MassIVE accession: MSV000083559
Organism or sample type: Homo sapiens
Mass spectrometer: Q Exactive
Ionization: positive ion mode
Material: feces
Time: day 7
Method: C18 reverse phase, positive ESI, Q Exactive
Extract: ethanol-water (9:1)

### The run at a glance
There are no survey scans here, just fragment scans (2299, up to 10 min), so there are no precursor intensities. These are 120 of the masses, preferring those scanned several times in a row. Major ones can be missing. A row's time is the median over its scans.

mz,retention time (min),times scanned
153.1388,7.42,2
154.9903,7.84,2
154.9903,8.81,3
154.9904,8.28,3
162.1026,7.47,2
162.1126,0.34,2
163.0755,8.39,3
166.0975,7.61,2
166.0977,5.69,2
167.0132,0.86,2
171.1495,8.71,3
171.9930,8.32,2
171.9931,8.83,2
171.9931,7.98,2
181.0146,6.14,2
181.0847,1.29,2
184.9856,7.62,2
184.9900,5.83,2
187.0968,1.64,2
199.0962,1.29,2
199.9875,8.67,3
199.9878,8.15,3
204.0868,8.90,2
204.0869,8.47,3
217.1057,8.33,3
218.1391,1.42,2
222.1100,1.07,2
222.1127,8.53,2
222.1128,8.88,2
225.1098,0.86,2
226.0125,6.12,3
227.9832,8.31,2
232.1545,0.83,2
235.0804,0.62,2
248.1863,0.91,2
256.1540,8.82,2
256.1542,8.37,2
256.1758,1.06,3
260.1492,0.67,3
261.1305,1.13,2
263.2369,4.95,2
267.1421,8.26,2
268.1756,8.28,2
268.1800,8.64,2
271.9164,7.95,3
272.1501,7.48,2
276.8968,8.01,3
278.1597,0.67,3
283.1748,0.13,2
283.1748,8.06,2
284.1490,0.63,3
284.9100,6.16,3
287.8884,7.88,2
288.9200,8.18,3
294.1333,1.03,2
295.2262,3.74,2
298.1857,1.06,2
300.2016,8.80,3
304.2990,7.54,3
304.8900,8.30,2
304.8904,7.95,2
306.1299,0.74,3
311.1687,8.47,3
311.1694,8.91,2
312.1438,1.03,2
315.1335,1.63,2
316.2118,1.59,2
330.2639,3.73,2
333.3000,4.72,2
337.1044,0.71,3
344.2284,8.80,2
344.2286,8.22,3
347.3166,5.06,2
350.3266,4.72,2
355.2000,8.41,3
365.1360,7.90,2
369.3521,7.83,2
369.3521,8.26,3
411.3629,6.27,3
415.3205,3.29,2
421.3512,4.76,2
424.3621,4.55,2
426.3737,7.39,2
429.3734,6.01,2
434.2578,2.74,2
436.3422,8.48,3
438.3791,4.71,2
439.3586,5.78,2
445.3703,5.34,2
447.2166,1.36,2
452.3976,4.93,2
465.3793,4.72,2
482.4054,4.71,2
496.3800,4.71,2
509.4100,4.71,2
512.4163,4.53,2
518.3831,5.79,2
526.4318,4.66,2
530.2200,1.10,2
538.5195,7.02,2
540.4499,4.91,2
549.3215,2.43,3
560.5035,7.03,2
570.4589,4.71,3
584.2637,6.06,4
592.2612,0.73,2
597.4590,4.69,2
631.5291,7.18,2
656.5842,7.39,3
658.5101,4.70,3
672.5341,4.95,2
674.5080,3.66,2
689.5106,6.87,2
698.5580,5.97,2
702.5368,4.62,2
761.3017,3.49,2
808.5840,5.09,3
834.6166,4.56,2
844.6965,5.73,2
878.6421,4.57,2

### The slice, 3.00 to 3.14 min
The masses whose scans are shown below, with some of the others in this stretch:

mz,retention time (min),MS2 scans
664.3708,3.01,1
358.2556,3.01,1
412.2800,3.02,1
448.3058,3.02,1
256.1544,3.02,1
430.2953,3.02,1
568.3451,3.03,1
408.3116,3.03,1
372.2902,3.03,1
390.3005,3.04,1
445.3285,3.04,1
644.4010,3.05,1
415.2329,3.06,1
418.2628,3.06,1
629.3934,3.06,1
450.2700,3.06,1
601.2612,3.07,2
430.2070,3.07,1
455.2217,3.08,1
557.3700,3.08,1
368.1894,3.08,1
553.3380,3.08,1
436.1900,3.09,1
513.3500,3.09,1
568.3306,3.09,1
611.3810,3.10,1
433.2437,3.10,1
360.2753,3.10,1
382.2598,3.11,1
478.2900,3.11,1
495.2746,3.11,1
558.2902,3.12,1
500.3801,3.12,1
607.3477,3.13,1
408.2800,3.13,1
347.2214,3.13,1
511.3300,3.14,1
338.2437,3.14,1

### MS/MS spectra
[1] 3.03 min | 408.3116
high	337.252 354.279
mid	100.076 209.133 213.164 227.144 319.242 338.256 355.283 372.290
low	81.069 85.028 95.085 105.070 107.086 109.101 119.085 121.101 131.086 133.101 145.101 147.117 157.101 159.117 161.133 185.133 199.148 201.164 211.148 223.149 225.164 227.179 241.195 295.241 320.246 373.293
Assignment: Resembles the [M+H]+ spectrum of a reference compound (CC(CCC(=O)OCCN)C1CCC2C3C(O)CC4CC(O)CCC4(C)C3CC(O)C12C, m/z 452.3370); the precursor differs by -C2H4O. Formula C24H41NO4, [M+H]+. Treat the relationship as a lead only.
Peaks:
  100.076: C5H10NO+
  105.070: C8H9+
  107.086: C8H11+
  109.101: C8H13+
  119.085: C9H11+
  121.101: C9H13+
  131.086: C10H11+
  133.101: C10H13+
  147.117: C11H15+
  157.101: C12H13+
  159.117: C12H15+
  161.133: C12H17+
  185.133: C14H17+
  199.148: C15H19+
  201.164: C15H21+
  209.133: C16H17+
  211.148: C16H19+
  213.164: C16H21+
  223.149: C17H19+
  295.241: C22H31+
  319.242: C24H31+
  337.252: C24H33O+
  354.279: C24H36NO+ (loss of 3 H2O)
  372.290: C24H38NO2+ (loss of 2 H2O)

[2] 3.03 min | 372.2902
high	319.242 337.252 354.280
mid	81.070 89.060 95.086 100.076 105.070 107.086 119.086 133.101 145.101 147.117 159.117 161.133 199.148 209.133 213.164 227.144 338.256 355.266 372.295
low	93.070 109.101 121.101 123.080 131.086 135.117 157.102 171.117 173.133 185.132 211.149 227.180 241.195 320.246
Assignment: Elutes with scan 1, and the two masses fit one molecule, C24H41NO4, as [M+H]+ there and [M+H-2H2O]+ here. The ion is then C24H38NO2+.
Peaks:
  81.070: C6H9+
  93.070: C7H9+
  95.086: C7H11+
  100.076: C5H10NO+
  105.070: C8H9+
  107.086: C8H11+
  109.101: C8H13+
  119.086: C9H11+
  121.101: C9H13+
  123.080: C8H11O+
  131.086: C10H11+
  133.101: C10H13+
  135.117: C10H15+
  145.101: C11H13+
  147.117: C11H15+
  157.102: C12H13+
  159.117: C12H15+
  161.133: C12H17+
  171.117: C13H15+
  173.133: C13H17+
  185.132: C14H17+
  199.148: C15H19+
  211.149: C16H19+
  213.164: C16H21+
  227.144: C16H19O+
  227.180: C17H23+
  241.195: C18H25+
  319.242: C24H31+ (loss of 2 H2O + NH3)
  337.252: C24H33O+ (loss of H2O + NH3)
  354.280: C24H36NO+ (loss of H2O)
  355.266: C24H35O2+ (loss of NH3)

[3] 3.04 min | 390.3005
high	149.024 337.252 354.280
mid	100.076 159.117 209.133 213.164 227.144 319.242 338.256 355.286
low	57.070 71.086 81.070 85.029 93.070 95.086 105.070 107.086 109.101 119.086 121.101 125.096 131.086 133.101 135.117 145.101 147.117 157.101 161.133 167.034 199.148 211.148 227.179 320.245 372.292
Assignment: Appears at about the same time as scan 1, and together they fit one molecule, C24H41NO4, as [M+H]+ there and [M+H-H2O]+ here. [M+H-H2O]+ of C24H41NO4; a weak lead is CC(CCC(N)=O)C1CCC2C3C(O)CC4CC(O)CCC4(C)C3CC(O)C12C or something close to it. (p = 0.50). Likely class: Steroids and steroid derivatives.
Structure candidates, most likely first:
  CC(CCC(N)=O)C1CCC2C3C(O)CC4CC(O)CCC4(C)C3CC(O)C12C as [M+H-H2O]+ (0.26)
  CC(CCC(N)=O)C1CCC2=C3CCC4CC(O)CCC4(C)C3CC(O)C21C as [M+H]+ (0.09)
  CC(CCC(N)=O)C1CCC2C3C(=O)CC4CC(O)CCC4(C)C3CCC12C as [M+H]+ (0.08)
  something else (0.57)
Peaks:
  57.070: C4H9+
  71.086: C5H11+
  81.070: C6H9+
  85.029: C4H5O2+
  93.070: C7H9+
  95.086: C7H11+
  100.076: C5H10NO+
  105.070: C8H9+
  107.086: C8H11+
  109.101: C8H13+
  119.086: C9H11+
  121.101: C9H13+
  125.096: C8H13O+
  131.086: C10H11+
  133.101: C10H13+
  135.117: C10H15+
  145.101: C11H13+
  147.117: C11H15+
  149.024: C8H5O3+
  157.101: C12H13+
  159.117: C12H15+
  161.133: C12H17+
  199.148: C15H19+
  209.133: C16H17+
  211.148: C16H19+
  213.164: C16H21+
  227.179: C17H23+
  319.242: C24H31+
  337.252: C24H33O+ (loss of 2 H2O + NH3)
  354.280: C24H36NO+ (loss of 2 H2O)
  355.286: C24H37NO+•
  372.292: C24H38NO2+ (loss of H2O)

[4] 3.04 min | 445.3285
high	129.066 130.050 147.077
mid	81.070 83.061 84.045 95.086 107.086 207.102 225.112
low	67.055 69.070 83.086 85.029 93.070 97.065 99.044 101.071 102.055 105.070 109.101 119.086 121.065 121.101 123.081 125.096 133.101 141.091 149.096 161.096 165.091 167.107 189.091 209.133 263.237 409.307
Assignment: Likely formula C23H44N2O6 ([M+H]+, ion C23H45N2O6+). (p = 0.91). Likely class: Carboxylic acids and derivatives.
Peaks:
  67.055: C5H7+
  69.070: C5H9+
  81.070: C6H9+
  83.061: C4H7N2+
  83.086: C6H11+
  84.045: C4H6NO+
  85.029: C4H5O2+
  93.070: C7H9+
  95.086: C7H11+
  97.065: C6H9O+
  99.044: C5H7O2+
  101.071: C4H9N2O+
  102.055: C4H8NO2+
  105.070: C8H9+
  107.086: C8H11+
  109.101: C8H13+
  119.086: C9H11+
  121.065: C8H9O+
  121.101: C9H13+
  123.081: C8H11O+
  125.096: C8H13O+
  129.066: C5H9N2O2+
  130.050: C5H8NO3+
  133.101: C10H13+
  141.091: C8H13O2+
  147.077: C5H11N2O3+
  149.096: C10H13O+
  161.096: C11H13O+
  165.091: C10H13O2+
  167.107: C10H15O2+
  189.091: C12H13O2+
  207.102: C12H15O3+
  209.133: C16H17+
  225.112: C12H17O4+
  263.237: C18H31O+
  409.307: C23H41N2O4+ (loss of 2 H2O)

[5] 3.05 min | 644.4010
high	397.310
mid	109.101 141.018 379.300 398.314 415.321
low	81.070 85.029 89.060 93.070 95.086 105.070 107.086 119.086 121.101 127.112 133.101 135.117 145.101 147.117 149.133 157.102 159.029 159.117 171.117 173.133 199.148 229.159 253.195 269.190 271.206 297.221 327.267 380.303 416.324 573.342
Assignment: Likely formula C33H54O11 ([M+NH4]+, ion C33H58NO11+).

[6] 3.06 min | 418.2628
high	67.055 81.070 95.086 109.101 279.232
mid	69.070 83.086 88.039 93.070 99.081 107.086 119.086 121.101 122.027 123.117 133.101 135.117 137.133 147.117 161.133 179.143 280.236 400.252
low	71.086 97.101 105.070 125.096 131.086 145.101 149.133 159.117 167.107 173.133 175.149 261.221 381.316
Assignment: Likely formula C21H39NO5S ([M+H]+, ion C21H40NO5S+). (p = 0.88).
Structure candidates for C21H39NO5S [M+H]+, most likely first:
  CCCCCC(O)C(CC=CCCCCCCCC(=O)O)SCC(N)C(=O)O (in silico) (0.12)
  something else (0.88)
Peaks:
  67.055: C5H7+
  69.070: C5H9+
  71.086: C5H11+
  81.070: C6H9+
  83.086: C6H11+
  88.039: C3H6NO2+
  93.070: C7H9+
  95.086: C7H11+
  97.101: C7H13+
  99.081: C6H11O+
  105.070: C8H9+
  107.086: C8H11+
  109.101: C8H13+
  119.086: C9H11+
  121.101: C9H13+
  122.027: C3H8NO2S+
  123.117: C9H15+
  125.096: C8H13O+
  131.086: C10H11+
  133.101: C10H13+
  135.117: C10H15+
  137.133: C10H17+
  145.101: C11H13+
  147.117: C11H15+
  149.133: C11H17+
  159.117: C12H15+
  161.133: C12H17+
  167.107: C10H15O2+
  173.133: C13H17+
  175.149: C13H19+
  179.143: C12H19O+
  261.221: C18H29O+
  279.232: C18H31O2+
  400.252: C21H38NO4S+ (loss of H2O)

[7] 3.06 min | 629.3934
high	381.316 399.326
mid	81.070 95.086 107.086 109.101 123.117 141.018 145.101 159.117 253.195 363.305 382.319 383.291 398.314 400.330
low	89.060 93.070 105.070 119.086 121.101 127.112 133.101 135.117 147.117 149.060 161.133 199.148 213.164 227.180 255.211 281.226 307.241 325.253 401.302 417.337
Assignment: Likely formula C33H56O11 ([M+H]+, ion C33H57O11+). (p = 0.91). Likely class: Steroids and steroid derivatives.
Peaks:
  81.070: C6H9+
  89.060: C4H9O2+
  93.070: C7H9+
  95.086: C7H11+
  105.070: C8H9+
  107.086: C8H11+
  109.101: C8H13+
  119.086: C9H11+
  121.101: C9H13+
  123.117: C9H15+
  127.112: C8H15O+
  133.101: C10H13+
  135.117: C10H15+
  141.018: C6H5O4+
  145.101: C11H13+
  147.117: C11H15+
  149.060: C9H9O2+
  159.117: C12H15+
  161.133: C12H17+
  199.148: C15H19+
  213.164: C16H21+
  227.180: C17H23+
  253.195: C19H25+
  255.211: C19H27+
  281.226: C21H29+
  307.241: C23H31+
  325.253: C23H33O+
  399.326: C27H43O2+
  417.337: C27H45O3+

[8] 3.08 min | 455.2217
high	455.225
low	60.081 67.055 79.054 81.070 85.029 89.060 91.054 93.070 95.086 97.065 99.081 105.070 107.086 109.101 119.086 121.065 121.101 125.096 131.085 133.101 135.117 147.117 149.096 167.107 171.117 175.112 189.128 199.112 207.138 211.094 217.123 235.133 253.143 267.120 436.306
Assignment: Low-mass fragments fit 171.117 C13H15+, 147.117 C11H15+, 135.117 C10H15+, 133.101 C10H13+, 131.085 C10H11+, 121.101 C9H13+, 119.086 C9H11+, 109.101 C8H13+, 107.086 C8H11+, 105.070 C8H9+, 95.086 C7H11+, 93.070 C7H9+, 91.054 C7H7+, 89.060 C4H9O2+, 85.029 C4H5O2+, 81.070 C6H9+, 79.054 C6H7+, 67.055 C5H7+, 60.081 C3H10N+. Commonly read as 91.054 (benzyl or tropylium), 89.060 (polyethylene glycol unit), 85.029 (the acylcarnitine marker), though other structures fit. No formula scored well. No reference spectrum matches.

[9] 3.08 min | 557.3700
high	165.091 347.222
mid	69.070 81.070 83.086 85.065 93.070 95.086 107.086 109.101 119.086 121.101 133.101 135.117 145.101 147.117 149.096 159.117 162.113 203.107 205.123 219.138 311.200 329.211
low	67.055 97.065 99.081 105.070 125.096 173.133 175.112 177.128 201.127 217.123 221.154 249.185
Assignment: Best ion formula, uncertain: C30H53O9+. A better scan would help confirm this. (p = 0.70).
Peaks:
  67.055: C5H7+
  69.070: C5H9+
  81.070: C6H9+
  83.086: C6H11+
  85.065: C5H9O+
  93.070: C7H9+
  95.086: C7H11+
  97.065: C6H9O+
  99.081: C6H11O+
  105.070: C8H9+
  107.086: C8H11+
  109.101: C8H13+
  119.086: C9H11+
  121.101: C9H13+
  125.096: C8H13O+
  133.101: C10H13+
  135.117: C10H15+
  145.101: C11H13+
  147.117: C11H15+
  149.096: C10H13O+
  159.117: C12H15+
  165.091: C10H13O2+
  173.133: C13H17+
  175.112: C12H15O+
  177.128: C12H17O+
  201.127: C14H17O+
  203.107: C13H15O2+
  205.123: C13H17O2+
  217.123: C14H17O2+
  219.138: C14H19O2+
  221.154: C14H21O2+
  249.185: C16H25O2+

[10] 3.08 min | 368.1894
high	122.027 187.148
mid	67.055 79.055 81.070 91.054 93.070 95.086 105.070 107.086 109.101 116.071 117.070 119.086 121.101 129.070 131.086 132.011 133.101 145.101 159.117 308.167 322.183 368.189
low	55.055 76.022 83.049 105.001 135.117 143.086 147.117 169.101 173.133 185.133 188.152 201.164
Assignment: Likely formula C19H29NO4S ([M+H]+, ion C19H30NO4S+). (p = 0.81).
Peaks:
  55.055: C4H7+
  67.055: C5H7+
  76.022: C2H6NS+
  79.055: C6H7+
  81.070: C6H9+
  83.049: C5H7O+
  91.054: C7H7+
  93.070: C7H9+
  95.086: C7H11+
  105.001: C3H5O2S+
  105.070: C8H9+
  107.086: C8H11+
  109.101: C8H13+
  116.071: C5H10NO2+
  117.070: C9H9+
  119.086: C9H11+
  121.101: C9H13+
  122.027: C3H8NO2S+
  129.070: C10H9+
  131.086: C10H11+
  132.011: C4H6NO2S+
  133.101: C10H13+
  135.117: C10H15+
  143.086: C11H11+
  145.101: C11H13+
  147.117: C11H15+
  159.117: C12H15+
  169.101: C13H13+
  173.133: C13H17+
  185.133: C14H17+
  187.148: C14H19+
  201.164: C15H21+
  308.167: C17H26NO2S+ (loss of C2H4O2)
  322.183: C18H28NO2S+ (loss of CH2O2)
  368.189: C19H30NO4S+ (precursor)

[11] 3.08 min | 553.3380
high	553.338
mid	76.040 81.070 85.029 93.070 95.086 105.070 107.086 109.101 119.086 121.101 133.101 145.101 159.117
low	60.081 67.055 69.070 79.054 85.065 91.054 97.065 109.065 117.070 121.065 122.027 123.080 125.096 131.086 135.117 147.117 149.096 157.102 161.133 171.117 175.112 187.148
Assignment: Best ion formula, uncertain: C30H49O9+. (p = 0.55).
Peaks:
  67.055: C5H7+
  69.070: C5H9+
  79.054: C6H7+
  81.070: C6H9+
  85.029: C4H5O2+
  85.065: C5H9O+
  91.054: C7H7+
  93.070: C7H9+
  95.086: C7H11+
  97.065: C6H9O+
  105.070: C8H9+
  107.086: C8H11+
  109.065: C7H9O+
  109.101: C8H13+
  117.070: C9H9+
  119.086: C9H11+
  121.065: C8H9O+
  121.101: C9H13+
  123.080: C8H11O+
  125.096: C8H13O+
  131.086: C10H11+
  133.101: C10H13+
  135.117: C10H15+
  145.101: C11H13+
  147.117: C11H15+
  149.096: C10H13O+
  157.102: C12H13+
  159.117: C12H15+
  161.133: C12H17+
  171.117: C13H15+
  175.112: C12H15O+
  187.148: C14H19+
  553.338: C30H49O9+ (precursor)

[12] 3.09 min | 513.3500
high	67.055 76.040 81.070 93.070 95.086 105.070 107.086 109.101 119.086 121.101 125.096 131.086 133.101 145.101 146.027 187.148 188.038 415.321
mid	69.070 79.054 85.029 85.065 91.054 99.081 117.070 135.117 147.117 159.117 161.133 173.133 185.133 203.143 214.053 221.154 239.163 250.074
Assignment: Low-mass fragments fit 173.133 C13H17+, 161.133 C12H17+, 159.117 C12H15+, 147.117 C11H15+, 145.101 C11H13+, 135.117 C10H15+, 133.101 C10H13+, 131.086 C10H11+, 121.101 C9H13+, 119.086 C9H11+, 117.070 C9H9+, 109.101 C8H13+, 107.086 C8H11+, 105.070 C8H9+, 95.086 C7H11+, 93.070 C7H9+, 91.054 C7H7+, 85.029 C4H5O2+, 81.070 C6H9+, 79.054 C6H7+, 76.040 C2H6NO2+, 69.070 C5H9+, 67.055 C5H7+. Commonly read as 91.054 (benzyl or tropylium), though other structures fit. No formula scored well. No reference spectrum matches.

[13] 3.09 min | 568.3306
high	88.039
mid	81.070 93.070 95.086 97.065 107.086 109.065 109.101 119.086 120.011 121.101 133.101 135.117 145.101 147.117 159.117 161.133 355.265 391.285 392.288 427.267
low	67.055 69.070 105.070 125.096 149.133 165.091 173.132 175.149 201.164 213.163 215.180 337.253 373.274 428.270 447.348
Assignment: Tentative formulas, best first: C30H50NO7S+ 0.53. Top candidate: [M+H]+ of C30H49NO7S. If C30H50NO7S+: assigned product ions: 447.348 C28H47O4+, 427.267 C27H39O2S+, 391.285 C24H39O4+, 373.274 C24H37O3+, 355.265 C24H35O2+, 337.253 C24H33O+, 215.180 C16H23+, 213.163 C16H21+, 201.164 C15H21+, 175.149 C13H19+, 173.132 C13H17+, 165.091 C10H13O2+, 161.133 C12H17+, 159.117 C12H15+, 149.133 C11H17+, 147.117 C11H15+, 145.101 C11H13+, 135.117 C10H15+, 133.101 C10H13+, 125.096 C8H13O+, 121.101 C9H13+, 120.011 C3H6NO2S+, 119.086 C9H11+, 109.101 C8H13+, 109.065 C7H9O+, 107.086 C8H11+, 105.070 C8H9+, 97.065 C6H9O+, 95.086 C7H11+, 93.070 C7H9+, 88.039 C3H6NO2+, 81.070 C6H9+, 69.070 C5H9+, 67.055 C5H7+. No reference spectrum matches.

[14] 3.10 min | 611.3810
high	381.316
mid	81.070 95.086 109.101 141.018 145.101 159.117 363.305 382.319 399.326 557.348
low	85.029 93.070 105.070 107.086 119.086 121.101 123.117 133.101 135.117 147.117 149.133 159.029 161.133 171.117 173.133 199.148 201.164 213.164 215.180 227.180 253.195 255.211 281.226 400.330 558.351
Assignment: Elutes with scan 7, and the two masses fit one molecule, C33H56O11, as [M+H]+ there and [M+H-H2O]+ here. So this ion is probably C33H55O10+.
Peaks:
  81.070: C6H9+
  85.029: C4H5O2+
  93.070: C7H9+
  95.086: C7H11+
  105.070: C8H9+
  107.086: C8H11+
  109.101: C8H13+
  119.086: C9H11+
  121.101: C9H13+
  123.117: C9H15+
  133.101: C10H13+
  135.117: C10H15+
  141.018: C6H5O4+
  145.101: C11H13+
  147.117: C11H15+
  149.133: C11H17+
  159.029: C6H7O5+
  159.117: C12H15+
  161.133: C12H17+
  171.117: C13H15+
  173.133: C13H17+
  199.148: C15H19+
  201.164: C15H21+
  213.164: C16H21+
  215.180: C16H23+
  227.180: C17H23+
  253.195: C19H25+
  255.211: C19H27+
  281.226: C21H29+
  381.316: C27H41O+
  399.326: C27H43O2+
  557.348: C33H49O7+ (loss of 3 H2O)

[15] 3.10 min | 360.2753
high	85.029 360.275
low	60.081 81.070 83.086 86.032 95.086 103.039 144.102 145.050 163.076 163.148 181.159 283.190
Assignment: [M+H]+ of CAR 12:0;O, C19H37NO5 (rule-based lipid annotation).
Peaks:
  60.081: C3H10N+
  85.029: C4H5O2+
  145.050: C6H9O4+
  360.275: C19H38NO5+ (precursor)

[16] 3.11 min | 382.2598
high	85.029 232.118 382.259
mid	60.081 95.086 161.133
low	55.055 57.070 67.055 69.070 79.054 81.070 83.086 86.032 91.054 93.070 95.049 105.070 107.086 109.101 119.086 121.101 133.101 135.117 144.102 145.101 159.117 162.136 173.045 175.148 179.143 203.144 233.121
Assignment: Comes out with scan 15, and the two masses fit one molecule, C19H37NO5, as [M+H]+ there and [M+Na]+ here. Without that clue: Fragments are those of a acylcarnitine. Mass fits CAR 14:3;O, C21H35NO5, as [M+H]+. The places of the oxygens and of any double bond are not determined.
Peaks:
  60.081: C3H10N+
  67.055: C5H7+
  79.054: C6H7+
  81.070: C6H9+
  85.029: C4H5O2+
  91.054: C7H7+
  93.070: C7H9+
  95.086: C7H11+
  105.070: C8H9+
  107.086: C8H11+
  109.101: C8H13+
  119.086: C9H11+
  133.101: C10H13+
  135.117: C10H15+
  144.102: C7H14NO2+
  161.133: C12H17+
  173.045: C7H9O5+
  232.118: C10H18NO5+
  382.259: C21H36NO5+ (precursor)

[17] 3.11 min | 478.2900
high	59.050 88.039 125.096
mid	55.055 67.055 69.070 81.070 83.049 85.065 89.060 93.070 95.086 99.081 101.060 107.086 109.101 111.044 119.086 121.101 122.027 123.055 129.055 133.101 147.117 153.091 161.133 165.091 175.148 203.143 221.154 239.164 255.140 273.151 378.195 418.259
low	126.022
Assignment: Low-mass fragments fit 161.133 C12H17+, 147.117 C11H15+, 133.101 C10H13+, 121.101 C9H13+, 119.086 C9H11+, 109.101 C8H13+, 107.086 C8H11+, 95.086 C7H11+, 93.070 C7H9+, 89.060 C4H9O2+, 88.039 C3H6NO2+, 85.065 C5H9O+, 81.070 C6H9+, 69.070 C5H9+, 67.055 C5H7+, 59.050 C3H7O+, 55.055 C4H7+. Commonly read as 89.060 (polyethylene glycol unit), though other structures fit. No formula scored well. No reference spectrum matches.

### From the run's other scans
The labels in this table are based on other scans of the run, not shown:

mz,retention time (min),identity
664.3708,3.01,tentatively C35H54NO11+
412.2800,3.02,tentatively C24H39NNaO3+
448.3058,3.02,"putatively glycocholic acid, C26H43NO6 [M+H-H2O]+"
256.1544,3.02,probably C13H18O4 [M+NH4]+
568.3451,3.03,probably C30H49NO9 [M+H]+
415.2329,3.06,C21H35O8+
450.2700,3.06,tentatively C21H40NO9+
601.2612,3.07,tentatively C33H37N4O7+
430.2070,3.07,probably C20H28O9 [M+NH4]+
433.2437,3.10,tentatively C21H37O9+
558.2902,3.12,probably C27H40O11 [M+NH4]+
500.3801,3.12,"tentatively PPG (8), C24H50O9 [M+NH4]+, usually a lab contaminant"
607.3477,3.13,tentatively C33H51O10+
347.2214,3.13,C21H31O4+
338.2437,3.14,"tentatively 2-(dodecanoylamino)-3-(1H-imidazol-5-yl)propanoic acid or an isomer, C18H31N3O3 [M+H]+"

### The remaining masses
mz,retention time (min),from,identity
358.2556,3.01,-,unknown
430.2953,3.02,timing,probably [M+H-2H2O]+ of the molecule that gives 448.3058 (putatively glycocholic acid)
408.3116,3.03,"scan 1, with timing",probably [M+H]+ of the molecule that gives 390.3005 (C24H41NO4)
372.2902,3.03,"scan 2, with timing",probably [M+H-2H2O]+ of the molecule that gives 390.3005 (C24H41NO4)
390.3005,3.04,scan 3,"tentatively CC(CCC(N)=O)C1CCC2C3C(O)CC4CC(O)CCC4(C)C3CC(O)C12C or an isomer, C24H41NO4 [M+H-H2O]+"
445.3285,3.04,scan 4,probably C23H44N2O6 [M+H]+
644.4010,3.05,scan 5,probably C33H54O11 [M+NH4]+
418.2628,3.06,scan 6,probably C21H39NO5S [M+H]+
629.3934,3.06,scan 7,probably C33H56O11 [M+H]+
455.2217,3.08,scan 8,unknown
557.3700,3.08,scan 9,tentatively C30H53O9+
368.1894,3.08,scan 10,probably C19H29NO4S [M+H]+
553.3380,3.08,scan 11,tentatively C30H49O9+
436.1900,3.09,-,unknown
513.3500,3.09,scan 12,unknown
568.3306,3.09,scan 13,unknown
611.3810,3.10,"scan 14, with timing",probably [M+H-H2O]+ of the molecule that gives 629.3934 (C33H56O11)
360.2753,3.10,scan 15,"CAR 12:0;O, C19H37NO5 [M+H]+"
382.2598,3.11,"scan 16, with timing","CAR 14:3;O, C21H35NO5 [M+H]+, though it may just be [M+Na]+ of the molecule that gives 360.2753 (CAR 12:0;O)"
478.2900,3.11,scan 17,unknown
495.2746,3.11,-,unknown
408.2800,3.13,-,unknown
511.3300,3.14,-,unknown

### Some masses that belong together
- At 3.02 min, 2 masses probably come from one molecule, putatively glycocholic acid (C26H43NO6): 448.3058 [M+H-H2O]+ and 430.2953 [M+H-2H2O]+.
- At 3.04 min, 3 masses probably come from one molecule, tentatively CC(CCC(N)=O)C1CCC2C3C(O)CC4CC(O)CCC4(C)C3CC(O)C12C or an isomer (C24H41NO4): 390.3005 [M+H-H2O]+, 408.3116 [M+H]+ and 372.2902 [M+H-2H2O]+.
- At 3.06 min, 2 masses probably come from one molecule, C33H56O11: 629.3934 [M+H]+ and 611.3810 [M+H-H2O]+.